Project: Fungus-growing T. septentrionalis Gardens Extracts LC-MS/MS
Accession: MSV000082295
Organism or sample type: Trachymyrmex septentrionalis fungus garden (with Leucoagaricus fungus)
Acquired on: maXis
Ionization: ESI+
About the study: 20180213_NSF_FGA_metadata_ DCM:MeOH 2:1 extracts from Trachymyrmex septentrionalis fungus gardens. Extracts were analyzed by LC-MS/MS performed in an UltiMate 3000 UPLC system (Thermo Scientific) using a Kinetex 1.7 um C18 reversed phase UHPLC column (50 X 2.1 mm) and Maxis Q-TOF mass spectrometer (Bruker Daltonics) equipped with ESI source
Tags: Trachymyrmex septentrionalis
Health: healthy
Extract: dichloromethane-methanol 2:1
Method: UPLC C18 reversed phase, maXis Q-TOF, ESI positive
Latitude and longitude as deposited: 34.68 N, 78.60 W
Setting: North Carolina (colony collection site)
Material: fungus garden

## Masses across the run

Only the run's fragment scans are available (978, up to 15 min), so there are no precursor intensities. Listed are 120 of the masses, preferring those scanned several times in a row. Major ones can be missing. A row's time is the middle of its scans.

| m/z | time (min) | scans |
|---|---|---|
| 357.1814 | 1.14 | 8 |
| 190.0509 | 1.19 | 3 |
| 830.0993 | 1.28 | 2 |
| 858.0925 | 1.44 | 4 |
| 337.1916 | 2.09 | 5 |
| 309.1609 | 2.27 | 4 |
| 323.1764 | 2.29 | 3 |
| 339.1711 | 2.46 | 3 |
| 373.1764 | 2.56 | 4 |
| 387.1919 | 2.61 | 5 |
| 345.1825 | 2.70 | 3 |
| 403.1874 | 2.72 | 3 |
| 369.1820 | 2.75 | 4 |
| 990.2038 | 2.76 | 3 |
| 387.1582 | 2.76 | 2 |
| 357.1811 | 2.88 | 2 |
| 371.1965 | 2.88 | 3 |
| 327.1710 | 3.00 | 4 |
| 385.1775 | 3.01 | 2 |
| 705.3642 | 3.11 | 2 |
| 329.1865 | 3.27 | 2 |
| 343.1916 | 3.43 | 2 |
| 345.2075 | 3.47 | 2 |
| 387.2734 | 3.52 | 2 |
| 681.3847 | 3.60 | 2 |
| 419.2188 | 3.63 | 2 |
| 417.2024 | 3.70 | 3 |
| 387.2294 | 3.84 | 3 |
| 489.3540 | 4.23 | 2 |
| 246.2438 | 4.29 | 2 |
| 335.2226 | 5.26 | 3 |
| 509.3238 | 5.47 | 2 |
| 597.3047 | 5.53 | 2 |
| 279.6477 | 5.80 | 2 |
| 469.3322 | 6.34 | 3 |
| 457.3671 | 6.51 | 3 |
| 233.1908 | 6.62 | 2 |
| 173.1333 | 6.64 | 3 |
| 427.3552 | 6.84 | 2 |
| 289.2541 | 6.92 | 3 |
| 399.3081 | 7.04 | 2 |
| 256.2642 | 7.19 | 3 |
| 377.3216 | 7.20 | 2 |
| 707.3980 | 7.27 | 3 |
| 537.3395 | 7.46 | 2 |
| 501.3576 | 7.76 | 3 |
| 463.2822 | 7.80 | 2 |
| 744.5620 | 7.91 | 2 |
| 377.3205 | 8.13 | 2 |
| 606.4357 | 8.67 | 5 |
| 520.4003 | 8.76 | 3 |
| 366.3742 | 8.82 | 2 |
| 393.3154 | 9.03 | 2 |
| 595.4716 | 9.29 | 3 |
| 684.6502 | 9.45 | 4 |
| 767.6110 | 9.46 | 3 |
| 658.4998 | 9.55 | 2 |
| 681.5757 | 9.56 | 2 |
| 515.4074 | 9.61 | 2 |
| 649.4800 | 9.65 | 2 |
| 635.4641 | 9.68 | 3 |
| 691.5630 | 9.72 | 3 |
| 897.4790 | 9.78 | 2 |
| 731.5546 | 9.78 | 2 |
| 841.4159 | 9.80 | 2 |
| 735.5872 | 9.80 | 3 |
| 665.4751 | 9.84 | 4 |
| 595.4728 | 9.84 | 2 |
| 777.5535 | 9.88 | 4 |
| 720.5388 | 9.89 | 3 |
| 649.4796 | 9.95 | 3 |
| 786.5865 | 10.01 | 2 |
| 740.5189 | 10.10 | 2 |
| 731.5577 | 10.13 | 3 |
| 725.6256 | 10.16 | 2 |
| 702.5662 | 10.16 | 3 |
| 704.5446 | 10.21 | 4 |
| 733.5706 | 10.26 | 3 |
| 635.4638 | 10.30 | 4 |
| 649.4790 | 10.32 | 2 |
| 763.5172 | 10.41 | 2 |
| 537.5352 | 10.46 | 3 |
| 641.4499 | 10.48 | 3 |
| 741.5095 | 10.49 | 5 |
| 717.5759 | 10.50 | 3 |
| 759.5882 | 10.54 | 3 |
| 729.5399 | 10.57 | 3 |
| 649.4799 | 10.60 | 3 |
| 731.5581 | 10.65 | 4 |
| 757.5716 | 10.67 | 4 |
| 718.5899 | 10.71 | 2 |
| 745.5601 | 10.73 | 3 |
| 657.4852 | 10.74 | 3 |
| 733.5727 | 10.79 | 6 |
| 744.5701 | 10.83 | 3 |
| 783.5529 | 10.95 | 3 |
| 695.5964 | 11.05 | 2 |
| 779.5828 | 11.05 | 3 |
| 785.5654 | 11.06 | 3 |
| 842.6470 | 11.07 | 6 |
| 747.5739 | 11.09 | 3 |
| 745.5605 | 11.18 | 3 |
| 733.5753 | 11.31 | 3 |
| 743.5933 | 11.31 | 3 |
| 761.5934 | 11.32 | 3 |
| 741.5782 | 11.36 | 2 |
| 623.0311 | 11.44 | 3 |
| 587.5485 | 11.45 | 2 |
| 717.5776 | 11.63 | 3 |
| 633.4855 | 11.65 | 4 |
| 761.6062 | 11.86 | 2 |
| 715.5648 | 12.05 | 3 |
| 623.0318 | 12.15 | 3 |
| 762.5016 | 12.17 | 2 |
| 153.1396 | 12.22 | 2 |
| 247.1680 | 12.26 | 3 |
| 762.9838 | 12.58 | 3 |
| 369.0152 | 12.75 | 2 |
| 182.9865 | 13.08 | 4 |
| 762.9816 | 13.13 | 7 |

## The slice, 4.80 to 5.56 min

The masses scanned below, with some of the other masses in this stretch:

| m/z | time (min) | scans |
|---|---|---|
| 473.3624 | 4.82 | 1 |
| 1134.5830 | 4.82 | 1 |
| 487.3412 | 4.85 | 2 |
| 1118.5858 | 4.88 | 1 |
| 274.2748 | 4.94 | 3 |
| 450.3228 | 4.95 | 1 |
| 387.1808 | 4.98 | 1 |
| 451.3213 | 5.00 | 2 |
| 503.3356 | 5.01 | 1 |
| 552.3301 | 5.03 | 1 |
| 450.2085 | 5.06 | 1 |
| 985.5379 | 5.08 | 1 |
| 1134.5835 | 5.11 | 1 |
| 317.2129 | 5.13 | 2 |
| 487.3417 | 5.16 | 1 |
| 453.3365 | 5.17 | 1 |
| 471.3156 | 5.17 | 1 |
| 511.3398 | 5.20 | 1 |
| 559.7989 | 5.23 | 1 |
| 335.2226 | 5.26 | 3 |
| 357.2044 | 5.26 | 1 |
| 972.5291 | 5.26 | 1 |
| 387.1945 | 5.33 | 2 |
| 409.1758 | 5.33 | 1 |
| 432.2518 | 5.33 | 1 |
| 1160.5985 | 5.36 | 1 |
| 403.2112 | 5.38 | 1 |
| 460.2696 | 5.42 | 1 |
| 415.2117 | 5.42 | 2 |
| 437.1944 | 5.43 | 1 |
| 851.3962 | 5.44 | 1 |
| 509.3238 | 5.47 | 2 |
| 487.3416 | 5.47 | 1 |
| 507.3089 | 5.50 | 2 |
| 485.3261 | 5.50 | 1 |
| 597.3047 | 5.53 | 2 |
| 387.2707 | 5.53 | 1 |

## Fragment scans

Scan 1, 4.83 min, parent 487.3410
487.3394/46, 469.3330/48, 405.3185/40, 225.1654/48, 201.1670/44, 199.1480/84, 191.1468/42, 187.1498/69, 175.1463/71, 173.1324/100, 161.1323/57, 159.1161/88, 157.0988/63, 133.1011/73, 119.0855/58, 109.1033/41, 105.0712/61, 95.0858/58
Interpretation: Composition C30H47O5+; not identified further.
Peak assignments: 487.3394: precursor; 469.3330: C30H45O4+ (loss of H2O); 405.3185: C29H41O+; 225.1654: C17H21+; 199.1480: C15H19+; 173.1324: C13H17+; 161.1323: C12H17+; 159.1161: C12H15+; 133.1011: C10H13+; 119.0855: C9H11+; 105.0712: C8H9+; 95.0858: C7H11+

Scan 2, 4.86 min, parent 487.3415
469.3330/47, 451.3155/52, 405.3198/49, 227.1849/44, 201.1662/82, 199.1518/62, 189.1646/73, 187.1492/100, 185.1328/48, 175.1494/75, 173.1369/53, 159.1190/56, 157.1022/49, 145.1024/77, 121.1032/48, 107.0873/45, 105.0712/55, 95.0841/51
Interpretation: Composition C30H47O5+; not identified further.

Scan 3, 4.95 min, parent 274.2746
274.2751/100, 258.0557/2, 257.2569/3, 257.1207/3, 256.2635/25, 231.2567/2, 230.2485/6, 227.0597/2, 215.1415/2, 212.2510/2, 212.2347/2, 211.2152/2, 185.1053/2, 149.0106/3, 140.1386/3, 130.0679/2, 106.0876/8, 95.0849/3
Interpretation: Likely formula C16H35NO2 ([M+H]+, ion C16H36NO2+).
Peak assignments: 274.2751: precursor; 256.2635: C16H34NO+ (loss of H2O); 230.2485: C14H32NO+ (loss of C2H4O); 106.0876: C4H12NO2+ (loss of C12H24); 95.0849: C7H11+

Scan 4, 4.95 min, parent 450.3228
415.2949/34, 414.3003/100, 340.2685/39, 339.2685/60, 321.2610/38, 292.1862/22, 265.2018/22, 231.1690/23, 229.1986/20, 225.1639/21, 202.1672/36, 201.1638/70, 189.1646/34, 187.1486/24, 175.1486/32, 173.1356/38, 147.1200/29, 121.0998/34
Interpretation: Likely glycodeoxycholic acid, CC(CCC(=O)NCC(=O)O)C1CCC2C3CCC4CC(O)CCC4(C)C3CC(O)C12C or a close isomer (C26H43NO5, [M+H]+).

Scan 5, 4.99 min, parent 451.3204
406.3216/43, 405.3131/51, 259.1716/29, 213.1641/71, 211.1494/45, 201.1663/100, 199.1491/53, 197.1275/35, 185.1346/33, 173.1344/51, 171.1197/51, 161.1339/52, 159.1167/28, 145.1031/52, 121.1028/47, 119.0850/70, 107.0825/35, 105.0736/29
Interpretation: Likely formula C30H42O3 ([M+H]+, ion C30H43O3+). Some main peaks are unassigned, so the spectrum may be mixed.

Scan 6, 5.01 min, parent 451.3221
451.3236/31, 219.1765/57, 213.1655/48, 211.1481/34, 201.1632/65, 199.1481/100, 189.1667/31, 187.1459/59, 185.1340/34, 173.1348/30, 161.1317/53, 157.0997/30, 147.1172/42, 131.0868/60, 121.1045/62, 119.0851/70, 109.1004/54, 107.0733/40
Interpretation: Tentative composition C30H43O3+.

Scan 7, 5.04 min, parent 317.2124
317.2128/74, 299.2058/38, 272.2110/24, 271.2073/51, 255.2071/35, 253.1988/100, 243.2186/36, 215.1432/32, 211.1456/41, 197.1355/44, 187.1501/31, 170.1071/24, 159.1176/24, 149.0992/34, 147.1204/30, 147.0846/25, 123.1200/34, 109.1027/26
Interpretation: Likely formula C20H28O3 ([M+H]+, ion C20H29O3+). Some main peaks are unassigned, so the spectrum may be mixed.

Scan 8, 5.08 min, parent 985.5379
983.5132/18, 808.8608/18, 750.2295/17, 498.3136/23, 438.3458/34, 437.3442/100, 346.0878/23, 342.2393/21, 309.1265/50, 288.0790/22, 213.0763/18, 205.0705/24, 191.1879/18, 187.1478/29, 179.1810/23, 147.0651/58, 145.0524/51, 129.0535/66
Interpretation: Tentative composition C50H81O19+. Likely class: Prenol lipids.
Peak assignments: 498.3136: C34H42O3+•; 346.0878: C14H18O10+•; 309.1265: C23H17O+; 288.0790: C19H12O3+•; 213.0763: C10H13O5+; 205.0705: C8H13O6+; 187.1478: C14H19+; 179.1810: C13H23+; 147.0651: C6H11O4+; 129.0535: C6H9O3+

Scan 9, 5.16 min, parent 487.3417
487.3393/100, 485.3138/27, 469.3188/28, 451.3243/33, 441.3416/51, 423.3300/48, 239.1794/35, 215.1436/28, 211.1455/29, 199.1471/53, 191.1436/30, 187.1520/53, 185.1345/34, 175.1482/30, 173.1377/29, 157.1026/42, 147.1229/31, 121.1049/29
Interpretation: Composition C30H47O5+; not identified further. A better scan would help confirm this. Some main peaks are unassigned, so the spectrum may be mixed.

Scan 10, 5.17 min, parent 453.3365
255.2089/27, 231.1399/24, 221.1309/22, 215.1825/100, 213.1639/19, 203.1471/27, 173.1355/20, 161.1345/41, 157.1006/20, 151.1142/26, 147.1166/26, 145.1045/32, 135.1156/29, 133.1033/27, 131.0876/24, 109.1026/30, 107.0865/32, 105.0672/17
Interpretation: Tentative composition C30H45O3+. Some main peaks are unassigned, so the spectrum may be mixed.

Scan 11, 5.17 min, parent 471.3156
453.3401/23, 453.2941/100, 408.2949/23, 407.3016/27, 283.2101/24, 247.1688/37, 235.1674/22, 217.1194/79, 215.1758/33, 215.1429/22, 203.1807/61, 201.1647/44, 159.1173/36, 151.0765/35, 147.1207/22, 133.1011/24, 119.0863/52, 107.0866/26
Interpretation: Losses from the precursor: CH2O2 + H2O to 407.3016. Fragments with one fitting formula: 159.1173 C12H15+, 133.1011 C10H13+, 119.0863 C9H11+, 107.0866 C8H11+.

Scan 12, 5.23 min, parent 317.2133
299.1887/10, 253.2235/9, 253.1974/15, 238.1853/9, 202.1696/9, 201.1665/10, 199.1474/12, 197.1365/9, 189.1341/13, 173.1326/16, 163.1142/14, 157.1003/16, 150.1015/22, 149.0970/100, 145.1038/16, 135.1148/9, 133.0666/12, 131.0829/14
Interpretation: Tentative composition C20H29O3+. A better scan would help confirm this.
Peak assignments: 199.1474: C15H19+ (loss of C5H10O3); 173.1326: C13H17+ (loss of C7H12O3); 157.1003: C12H13+ (loss of C8H16O3); 149.0970: C10H13O+ (loss of C10H16O2)

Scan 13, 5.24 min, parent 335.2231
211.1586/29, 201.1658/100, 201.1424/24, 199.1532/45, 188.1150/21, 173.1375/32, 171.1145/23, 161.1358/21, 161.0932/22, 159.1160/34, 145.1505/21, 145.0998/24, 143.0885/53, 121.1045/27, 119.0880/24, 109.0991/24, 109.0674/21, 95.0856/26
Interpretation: Tentative composition C20H31O4+. A better scan would help confirm this. Some main peaks are unassigned, so the spectrum may be mixed.

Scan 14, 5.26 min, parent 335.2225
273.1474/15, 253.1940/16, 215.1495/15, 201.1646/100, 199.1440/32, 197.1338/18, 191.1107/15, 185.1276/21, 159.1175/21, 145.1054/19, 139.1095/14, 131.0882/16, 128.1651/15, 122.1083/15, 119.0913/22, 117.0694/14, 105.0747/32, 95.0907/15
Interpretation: Likely formula C20H30O4 ([M+H]+, ion C20H31O4+). Some main peaks are unassigned, so the spectrum may be mixed.

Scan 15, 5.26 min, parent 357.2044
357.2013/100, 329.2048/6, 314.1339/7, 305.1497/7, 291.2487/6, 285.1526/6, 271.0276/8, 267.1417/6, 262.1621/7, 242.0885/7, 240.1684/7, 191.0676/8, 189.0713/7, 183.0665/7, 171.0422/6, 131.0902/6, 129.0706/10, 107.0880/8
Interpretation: Comes out with scan 14, and the two masses fit one molecule, C20H30O4, as [M+H]+ there and [M+Na]+ here. The ion is then C20H30NaO4+.

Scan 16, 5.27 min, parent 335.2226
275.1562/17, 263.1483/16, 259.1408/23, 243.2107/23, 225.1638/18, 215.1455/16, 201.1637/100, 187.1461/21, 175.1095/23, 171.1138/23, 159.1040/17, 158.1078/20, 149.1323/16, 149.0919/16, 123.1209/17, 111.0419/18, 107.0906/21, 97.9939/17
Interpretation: Likely formula C20H30O4 ([M+H]+, ion C20H31O4+). Some main peaks are unassigned, so the spectrum may be mixed.

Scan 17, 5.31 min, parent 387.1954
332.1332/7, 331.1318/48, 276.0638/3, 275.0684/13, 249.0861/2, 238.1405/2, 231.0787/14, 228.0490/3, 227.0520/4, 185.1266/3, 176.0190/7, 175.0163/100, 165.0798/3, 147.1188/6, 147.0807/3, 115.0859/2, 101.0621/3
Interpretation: Tentative composition C19H32O6P+.
Peak assignments: 331.1318: C15H24O6P+ (loss of C4H8); 275.0684: C11H16O6P+ (loss of C8H16); 231.0787: C10H16O4P+ (loss of C9H16O2); 175.0163: C6H8O4P+
Candidates for C19H31O6P [M+H]+, with the chance of each: CC(C)(C)c1ccc(OP2(=O)OCC(CO)(CO)CO2)c(C(C)(C)C)c1 (in silico) (18%); none of these (82%)

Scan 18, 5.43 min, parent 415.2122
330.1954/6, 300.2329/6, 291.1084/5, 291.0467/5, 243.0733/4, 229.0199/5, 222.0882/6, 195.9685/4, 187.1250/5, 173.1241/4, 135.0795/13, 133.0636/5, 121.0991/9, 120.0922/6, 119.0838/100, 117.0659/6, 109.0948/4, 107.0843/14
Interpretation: Likely formula C24H30O6 ([M+H]+, ion C24H31O6+). Some main peaks are unassigned, so the spectrum may be mixed.

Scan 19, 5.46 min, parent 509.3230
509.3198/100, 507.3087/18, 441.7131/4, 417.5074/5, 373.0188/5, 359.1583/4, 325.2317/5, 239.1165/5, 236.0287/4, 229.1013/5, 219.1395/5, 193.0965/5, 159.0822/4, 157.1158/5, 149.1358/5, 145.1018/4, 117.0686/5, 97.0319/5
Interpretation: Composition C30H46NaO5+; not identified further. Another ion of the same compound would help confirm this.

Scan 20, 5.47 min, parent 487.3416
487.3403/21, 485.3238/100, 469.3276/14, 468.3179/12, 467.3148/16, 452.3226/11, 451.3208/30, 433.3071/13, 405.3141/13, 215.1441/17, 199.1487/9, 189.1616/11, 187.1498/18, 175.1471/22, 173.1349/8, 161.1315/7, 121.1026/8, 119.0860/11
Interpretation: Likely formula C30H46O5 ([M+H]+, ion C30H47O5+).

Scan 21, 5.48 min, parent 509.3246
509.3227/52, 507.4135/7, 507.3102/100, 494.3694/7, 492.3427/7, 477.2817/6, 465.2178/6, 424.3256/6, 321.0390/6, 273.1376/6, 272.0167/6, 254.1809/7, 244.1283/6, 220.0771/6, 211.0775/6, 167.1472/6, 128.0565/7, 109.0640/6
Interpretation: Tentative composition C30H46NaO5+. Another ion of the same compound would help confirm this.

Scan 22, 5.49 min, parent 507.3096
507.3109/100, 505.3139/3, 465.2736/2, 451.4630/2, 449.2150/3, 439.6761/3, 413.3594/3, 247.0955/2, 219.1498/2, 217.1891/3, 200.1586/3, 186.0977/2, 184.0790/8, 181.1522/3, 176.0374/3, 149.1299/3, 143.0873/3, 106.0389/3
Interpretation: Composition C30H44NaO5+; not identified further. Another ion of the same compound would help confirm this.

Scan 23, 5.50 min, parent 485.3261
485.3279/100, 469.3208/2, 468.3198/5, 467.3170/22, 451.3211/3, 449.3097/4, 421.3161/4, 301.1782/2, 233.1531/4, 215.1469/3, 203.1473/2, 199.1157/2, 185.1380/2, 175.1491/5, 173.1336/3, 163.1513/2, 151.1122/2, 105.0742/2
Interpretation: Composition C30H45O5+; not identified further.
Peak assignments: 485.3279: precursor; 467.3170: C30H43O4+ (loss of H2O); 301.1782: C19H25O3+ (loss of C11H20O2); 233.1531: C15H21O2+; 175.1491: C13H19+; 173.1336: C13H17+; 151.1122: C10H15O+

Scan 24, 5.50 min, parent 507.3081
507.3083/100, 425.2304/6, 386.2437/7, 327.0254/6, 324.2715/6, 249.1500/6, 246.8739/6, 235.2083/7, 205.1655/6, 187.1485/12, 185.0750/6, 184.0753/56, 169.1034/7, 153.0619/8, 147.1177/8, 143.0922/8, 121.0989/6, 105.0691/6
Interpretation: Fragments with one fitting formula: 147.1177 C11H15+, 143.0922 C5H11N4O+.

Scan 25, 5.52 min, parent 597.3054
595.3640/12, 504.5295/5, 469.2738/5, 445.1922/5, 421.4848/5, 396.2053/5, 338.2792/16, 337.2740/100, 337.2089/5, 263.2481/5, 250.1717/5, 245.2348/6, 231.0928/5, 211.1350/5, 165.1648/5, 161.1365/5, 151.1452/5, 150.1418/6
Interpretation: A weak lead: LPI 18:2, C27H49O12P, [M+H]+.
Peak assignments: 469.2738: C25H42O6P+; 337.2740: C21H37O3+; 165.1648: C12H21+

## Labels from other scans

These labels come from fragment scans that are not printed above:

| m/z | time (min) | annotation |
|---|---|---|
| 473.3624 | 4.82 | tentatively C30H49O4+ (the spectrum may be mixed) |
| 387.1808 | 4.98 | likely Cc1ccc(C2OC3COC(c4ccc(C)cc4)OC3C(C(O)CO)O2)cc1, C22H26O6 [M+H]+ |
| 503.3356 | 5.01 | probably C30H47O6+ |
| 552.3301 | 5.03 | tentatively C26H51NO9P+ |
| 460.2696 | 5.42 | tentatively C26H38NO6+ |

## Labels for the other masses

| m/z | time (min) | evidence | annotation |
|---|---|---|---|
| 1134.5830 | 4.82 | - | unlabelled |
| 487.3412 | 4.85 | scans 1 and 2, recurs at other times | C30H47O5+ (perhaps background, or a peak's tail) |
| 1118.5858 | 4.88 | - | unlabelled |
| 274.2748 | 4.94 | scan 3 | probably C16H35NO2 [M+H]+ |
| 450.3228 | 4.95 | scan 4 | likely glycodeoxycholic acid or an isomer, C26H43NO5 [M+H]+ |
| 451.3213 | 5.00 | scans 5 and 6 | probably C30H42O3 [M+H]+ (the spectrum may be mixed) |
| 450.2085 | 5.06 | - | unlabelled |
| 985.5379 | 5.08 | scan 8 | tentatively C50H81O19+ |
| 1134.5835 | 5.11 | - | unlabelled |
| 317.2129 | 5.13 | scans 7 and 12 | probably C20H28O3 [M+H]+ (the spectrum may be mixed) |
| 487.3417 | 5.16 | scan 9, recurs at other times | probably C30H47O5+ (the spectrum may be mixed) (perhaps background, or a peak's tail) |
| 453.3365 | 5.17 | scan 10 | tentatively C30H45O3+ (the spectrum may be mixed) |
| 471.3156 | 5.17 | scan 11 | unlabelled |
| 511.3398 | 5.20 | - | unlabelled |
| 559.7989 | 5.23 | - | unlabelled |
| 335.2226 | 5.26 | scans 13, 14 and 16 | probably C20H30O4 [M+H]+ (the spectrum may be mixed) |
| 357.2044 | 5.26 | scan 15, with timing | probably [M+Na]+ of the molecule that gives 335.2226 (C20H30O4) |
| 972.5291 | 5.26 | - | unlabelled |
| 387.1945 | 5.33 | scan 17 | tentatively C19H32O6P+ |
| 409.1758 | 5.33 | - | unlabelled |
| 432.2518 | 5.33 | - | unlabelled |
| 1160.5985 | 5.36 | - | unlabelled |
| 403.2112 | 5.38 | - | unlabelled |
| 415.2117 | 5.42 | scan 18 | probably C24H30O6 [M+H]+ (the spectrum may be mixed) |
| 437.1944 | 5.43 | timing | probably [M+Na]+ of the molecule that gives 415.2117 (C24H30O6) |
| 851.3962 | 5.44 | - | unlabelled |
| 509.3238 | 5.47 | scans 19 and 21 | probably C30H46NaO5+ |
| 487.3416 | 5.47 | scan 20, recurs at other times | probably C30H46O5 [M+H]+ (perhaps background, or a peak's tail) |
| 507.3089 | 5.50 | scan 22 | probably C30H44NaO5+ |
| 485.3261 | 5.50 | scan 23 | C30H45O5+ |
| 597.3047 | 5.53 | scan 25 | tentatively LPI 18:2, C27H49O12P [M+H]+ |
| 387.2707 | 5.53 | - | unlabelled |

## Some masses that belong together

- At 5.26 min, 2 masses probably come from one molecule, C20H30O4: 335.2226 [M+H]+ and 357.2044 [M+Na]+.
- At 5.42 min, 2 masses probably come from one molecule, C24H30O6: 415.2117 [M+H]+ and 437.1944 [M+Na]+.